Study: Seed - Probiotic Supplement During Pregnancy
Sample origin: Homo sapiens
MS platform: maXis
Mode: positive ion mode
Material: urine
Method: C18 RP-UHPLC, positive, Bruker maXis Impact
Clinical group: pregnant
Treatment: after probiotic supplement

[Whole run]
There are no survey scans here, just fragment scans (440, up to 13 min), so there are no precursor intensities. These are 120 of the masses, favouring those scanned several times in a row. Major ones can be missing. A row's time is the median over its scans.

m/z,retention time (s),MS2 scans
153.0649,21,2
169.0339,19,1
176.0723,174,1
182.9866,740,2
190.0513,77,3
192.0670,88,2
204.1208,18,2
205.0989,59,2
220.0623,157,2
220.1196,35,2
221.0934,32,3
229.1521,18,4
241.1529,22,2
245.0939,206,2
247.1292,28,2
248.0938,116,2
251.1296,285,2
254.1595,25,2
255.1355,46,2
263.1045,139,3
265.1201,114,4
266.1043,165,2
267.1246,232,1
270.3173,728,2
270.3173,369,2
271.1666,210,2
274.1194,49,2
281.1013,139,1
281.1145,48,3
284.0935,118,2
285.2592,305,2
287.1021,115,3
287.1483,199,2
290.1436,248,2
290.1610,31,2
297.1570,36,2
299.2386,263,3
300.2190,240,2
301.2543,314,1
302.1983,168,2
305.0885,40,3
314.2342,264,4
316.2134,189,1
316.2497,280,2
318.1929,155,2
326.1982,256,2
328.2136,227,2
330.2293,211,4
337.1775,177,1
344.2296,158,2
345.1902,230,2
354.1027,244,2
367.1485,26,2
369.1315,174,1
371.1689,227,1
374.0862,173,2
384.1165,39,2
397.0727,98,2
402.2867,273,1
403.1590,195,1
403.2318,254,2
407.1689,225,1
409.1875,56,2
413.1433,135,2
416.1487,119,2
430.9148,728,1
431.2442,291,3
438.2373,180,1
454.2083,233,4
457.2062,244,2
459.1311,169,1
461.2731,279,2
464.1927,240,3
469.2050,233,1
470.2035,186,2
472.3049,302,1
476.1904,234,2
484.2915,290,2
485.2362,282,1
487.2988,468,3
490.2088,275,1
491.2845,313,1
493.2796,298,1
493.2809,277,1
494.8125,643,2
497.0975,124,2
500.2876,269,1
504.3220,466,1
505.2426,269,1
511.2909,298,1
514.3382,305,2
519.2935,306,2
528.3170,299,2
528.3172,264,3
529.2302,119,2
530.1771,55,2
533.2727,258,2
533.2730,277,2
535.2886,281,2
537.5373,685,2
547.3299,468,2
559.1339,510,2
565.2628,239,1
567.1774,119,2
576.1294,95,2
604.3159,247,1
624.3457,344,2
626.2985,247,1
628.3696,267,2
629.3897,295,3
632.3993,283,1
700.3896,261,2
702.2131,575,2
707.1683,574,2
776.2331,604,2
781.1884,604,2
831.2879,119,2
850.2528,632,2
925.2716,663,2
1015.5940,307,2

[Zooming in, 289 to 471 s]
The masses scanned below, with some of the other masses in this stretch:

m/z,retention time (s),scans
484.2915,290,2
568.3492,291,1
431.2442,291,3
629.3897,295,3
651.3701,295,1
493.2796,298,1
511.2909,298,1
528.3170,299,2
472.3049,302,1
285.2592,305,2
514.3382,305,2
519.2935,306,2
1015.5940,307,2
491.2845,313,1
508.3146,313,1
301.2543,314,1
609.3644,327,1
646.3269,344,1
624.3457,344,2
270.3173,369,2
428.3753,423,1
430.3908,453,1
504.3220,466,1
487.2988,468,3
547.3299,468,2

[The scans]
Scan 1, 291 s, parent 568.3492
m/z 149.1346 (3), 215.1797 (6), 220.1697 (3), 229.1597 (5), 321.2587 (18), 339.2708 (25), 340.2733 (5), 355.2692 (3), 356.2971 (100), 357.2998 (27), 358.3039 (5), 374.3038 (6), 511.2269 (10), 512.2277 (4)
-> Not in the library, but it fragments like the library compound (CC(CCC(=O)O)C1CCC2C3CCC4CC(OC5OC(C(=O)O)C(O)C(O)C5O)CCC4(C)C3CC(O)C12C) offset by -0.9840 = +HN -O. Ion C30H50NO9+, neutral C30H49NO9. The scaffold is a hypothesis.
Peak formulas, by exact mass:
- 356.2971: C24H38NO+
- 339.2708: C24H35O+
- 229.1597: C16H21O+
- 220.1697: C14H22NO+
- 215.1797: C16H23+
- 149.1346: C11H17+

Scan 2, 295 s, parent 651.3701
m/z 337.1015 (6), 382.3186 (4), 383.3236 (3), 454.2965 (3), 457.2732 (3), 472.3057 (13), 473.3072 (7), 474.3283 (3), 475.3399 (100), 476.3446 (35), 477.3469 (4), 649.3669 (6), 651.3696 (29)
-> Ion C33H56NaO11+, likely [M+Na]+ of C33H56O11; structure open. Estimated probability 0.92.
Peak formulas, by exact mass:
- 475.3399: C27H48NaO5+
Ranked candidates for C33H56O11 [M+Na]+:
- CC(CC(CC(C)(C)O)OC1OC(C(=O)O)C(O)C(O)C1O)C1CCC2C3C(O)CC4CC(O)CCC4(C)C3CC(O)C12C: 10%
- something else: 90%

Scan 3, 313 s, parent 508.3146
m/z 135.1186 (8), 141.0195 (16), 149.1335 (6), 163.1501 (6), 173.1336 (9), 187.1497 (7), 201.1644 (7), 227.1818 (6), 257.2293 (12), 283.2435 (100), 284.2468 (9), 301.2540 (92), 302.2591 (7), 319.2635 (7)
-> Ion C24H46NO10+, likely [M+NH4]+ of C24H42O10; structure open. Estimated probability 0.90. Likely class: Fatty Acyls. This ion alone may not settle the call.
Peak formulas, by exact mass:
- 319.2635: C21H35O2+
- 301.2540: C21H33O+
- 283.2435: C21H31+
- 257.2293: C19H29+
- 227.1818: C17H23+
- 201.1644: C15H21+
- 187.1497: C14H19+
- 173.1336: C13H17+
- 163.1501: C12H19+
- 149.1335: C11H17+
- 141.0195: C6H5O4+
- 135.1186: C10H15+

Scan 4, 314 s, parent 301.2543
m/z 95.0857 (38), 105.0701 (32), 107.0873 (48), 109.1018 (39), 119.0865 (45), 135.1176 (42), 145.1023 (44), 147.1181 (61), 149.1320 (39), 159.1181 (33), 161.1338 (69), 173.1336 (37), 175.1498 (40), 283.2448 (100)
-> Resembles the [M+H-H2O]+ spectrum of Androsterone (CC12CCC3C(CCC4CC(O)CCC43C)C1CCC2=O, m/z 273.2213); the precursor differs by +C2H4. That gives C21H33O+. The link is tentative.
Peak formulas, by exact mass:
- 283.2448: C21H31+
- 175.1498: C13H19+
- 173.1336: C13H17+
- 161.1338: C12H17+
- 159.1181: C12H15+
- 149.1320: C11H17+
- 147.1181: C11H15+
- 145.1023: C11H13+
- 135.1176: C10H15+
- 119.0865: C9H11+
- 109.1018: C8H13+
- 107.0873: C8H11+
- 105.0701: C8H9+
- 95.0857: C7H11+

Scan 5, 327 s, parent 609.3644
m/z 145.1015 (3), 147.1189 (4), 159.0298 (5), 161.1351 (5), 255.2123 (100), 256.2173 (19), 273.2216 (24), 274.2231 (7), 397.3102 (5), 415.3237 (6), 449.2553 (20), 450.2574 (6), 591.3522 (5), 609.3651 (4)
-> Ion C33H53O10+, likely [M+H]+ of C33H52O10; structure open. Estimated probability 0.98. Likely class: Steroids and steroid derivatives.
Peak formulas, by exact mass:
- 609.3651: C33H53O10+ (precursor)
- 591.3522: C33H51O9+
- 449.2553: C25H37O7+
- 415.3237: C27H43O3+
- 397.3102: C27H41O2+
- 273.2216: C19H29O+
- 255.2123: C19H27+
- 161.1351: C12H17+
- 159.0298: C6H7O5+

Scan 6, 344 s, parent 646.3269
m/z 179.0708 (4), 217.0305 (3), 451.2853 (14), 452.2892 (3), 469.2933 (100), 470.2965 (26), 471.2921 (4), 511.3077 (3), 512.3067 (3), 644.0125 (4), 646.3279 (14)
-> Candidate ion formulas, none certain: C34H48NO11+ 0.14. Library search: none.

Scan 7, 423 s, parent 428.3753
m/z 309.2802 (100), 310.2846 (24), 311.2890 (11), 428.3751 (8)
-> Tentatively CCCCCCCCC=CCCCCCCCC(=O)OCC[N+](C)(CCO)CCO or a related isomer (C25H50NO4, [M]+). Estimated probability 0.59.
Peak formulas, by exact mass:
- 428.3751: C25H50NO4+ (precursor)
- 309.2802: C20H37O2+

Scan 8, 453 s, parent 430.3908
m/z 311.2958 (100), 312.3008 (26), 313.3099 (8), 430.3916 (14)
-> Tentatively bis(2-hydroxyethyl)-methyl-(2-octadecanoyloxyethyl)azanium, CCCCCCCCCCCCCCCCCC(=O)OCC[N+](C)(CCO)CCO or a related isomer (C25H52NO4, [M]+). Estimated probability 0.62.
Peak formulas, by exact mass:
- 430.3916: C25H52NO4+ (precursor)
- 313.3099: C20H41O2+
- 311.2958: C20H39O2+

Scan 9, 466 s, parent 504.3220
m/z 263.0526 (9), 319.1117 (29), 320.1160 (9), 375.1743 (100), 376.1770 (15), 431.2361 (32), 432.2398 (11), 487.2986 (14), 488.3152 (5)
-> [M+NH4]+ of C29H43O4P; best candidate, uncertain: CC(C)(C)c1cc2c(c(C(C)(C)C)c1)OP(=O)(O)Oc1c(cc(C(C)(C)C)cc1C(C)(C)C)C2. Estimated probability 0.62.
Peak formulas, by exact mass:
- 487.2986: C29H44O4P+
- 431.2361: C25H36O4P+
- 375.1743: C21H28O4P+
- 319.1117: C17H20O4P+
Ranked candidates for C29H43O4P [M+NH4]+:
- CC(C)(C)c1cc2c(c(C(C)(C)C)c1)OP(=O)(O)Oc1c(cc(C(C)(C)C)cc1C(C)(C)C)C2: 62%
- something else: 38%

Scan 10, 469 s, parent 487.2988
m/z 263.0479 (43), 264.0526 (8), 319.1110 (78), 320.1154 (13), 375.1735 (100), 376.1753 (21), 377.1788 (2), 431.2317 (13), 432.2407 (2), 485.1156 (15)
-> Elutes with scan 9, and together they fit one molecule, C29H43O4P, as [M+NH4]+ there and [M+H]+ here. [M+H]+ of C29H43O4P; best candidate, uncertain: CC(C)(C)c1cc2c(c(C(C)(C)C)c1)OP(=O)(O)Oc1c(cc(C(C)(C)C)cc1C(C)(C)C)C2. Estimated probability 0.58.
Peak formulas, by exact mass:
- 375.1735: C21H28O4P+
- 319.1110: C17H20O4P+
- 263.0479: C13H12O4P+
Ranked candidates for C29H43O4P [M+H]+:
- CC(C)(C)c1cc2c(c(C(C)(C)C)c1)OP(=O)(O)Oc1c(cc(C(C)(C)C)cc1C(C)(C)C)C2: 58%
- something else: 42%

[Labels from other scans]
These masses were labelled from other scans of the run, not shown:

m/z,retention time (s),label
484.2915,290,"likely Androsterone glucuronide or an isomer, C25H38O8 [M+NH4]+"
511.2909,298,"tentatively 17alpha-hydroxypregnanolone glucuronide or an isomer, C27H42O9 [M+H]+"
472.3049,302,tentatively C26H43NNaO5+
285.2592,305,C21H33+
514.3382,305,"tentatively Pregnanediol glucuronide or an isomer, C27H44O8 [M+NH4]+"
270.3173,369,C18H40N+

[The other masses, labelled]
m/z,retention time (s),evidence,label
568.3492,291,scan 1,C30H50NO9+
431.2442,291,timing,probably [M+H-2H2O]+ of the molecule that gives 484.2915 (likely Androsterone glucuronide or an isomer)
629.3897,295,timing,probably [M+H]+ of the molecule that gives 651.3701 (C33H56O11)
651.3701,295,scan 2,probably C33H56O11 [M+Na]+
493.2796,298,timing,probably [M+H-H2O]+ of the molecule that gives 511.2909 (tentatively 17alpha-hydroxypregnanolone glucuronide or an isomer)
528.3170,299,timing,probably [M+NH4]+ of the molecule that gives 511.2909 (tentatively 17alpha-hydroxypregnanolone glucuronide or an isomer)
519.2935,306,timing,probably [M+Na]+ of the molecule that gives 514.3382 (tentatively Pregnanediol glucuronide or an isomer)
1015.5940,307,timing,probably [2M+Na]+ of the molecule that gives 514.3382 (tentatively Pregnanediol glucuronide or an isomer)
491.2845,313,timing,probably [M+H]+ of the molecule that gives 508.3146 (C24H42O10)
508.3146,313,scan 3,probably C24H42O10 [M+NH4]+
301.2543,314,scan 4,C21H33O+
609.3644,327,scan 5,probably C33H52O10 [M+H]+
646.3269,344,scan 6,no label
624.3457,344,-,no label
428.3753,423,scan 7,"tentatively CCCCCCCCC=CCCCCCCCC(=O)OCC[N+](C)(CCO)CCO or an isomer, C25H50NO4 [M]+, usually a lab contaminant"
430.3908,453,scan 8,"tentatively bis(2-hydroxyethyl)-methyl-(2-octadecanoyloxyethyl)azanium or an isomer, C25H52NO4 [M]+, usually a lab contaminant"
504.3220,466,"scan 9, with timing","probably [M+NH4]+ of the molecule that gives 487.2988 (C29H43O4P), usually a lab contaminant"
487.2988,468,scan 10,"tentatively CC(C)(C)c1cc2c(c(C(C)(C)C)c1)OP(=O)(O)Oc1c(cc(C(C)(C)C)cc1C(C)(C)C)C2, C29H43O4P [M+H]+, usually a lab contaminant"
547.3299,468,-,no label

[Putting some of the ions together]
- At 290 s, 2 masses probably come from one molecule, likely Androsterone glucuronide or an isomer (C25H38O8): 484.2915 [M+NH4]+ and 431.2442 [M+H-2H2O]+.
- At 295 s, 2 masses probably come from one molecule, C33H56O11: 651.3701 [M+Na]+ and 629.3897 [M+H]+.
- At 298 s, 3 masses probably come from one molecule, tentatively 17alpha-hydroxypregnanolone glucuronide or an isomer (C27H42O9): 511.2909 [M+H]+, 528.3170 [M+NH4]+ and 493.2796 [M+H-H2O]+.
- At 305 s, 3 masses probably come from one molecule, tentatively Pregnanediol glucuronide or an isomer (C27H44O8): 514.3382 [M+NH4]+, 519.2935 [M+Na]+ and 1015.5940 [2M+Na]+.
- At 313 s, 2 masses probably come from one molecule, C24H42O10: 508.3146 [M+NH4]+ and 491.2845 [M+H]+.
- At 468 s, 2 masses probably come from one molecule, tentatively CC(C)(C)c1cc2c(c(C(C)(C)C)c1)OP(=O)(O)Oc1c(cc(C(C)(C)C)cc1C(C)(C)C)C2 (C29H43O4P), usually a lab contaminant: 487.2988 [M+H]+ and 504.3220 [M+NH4]+.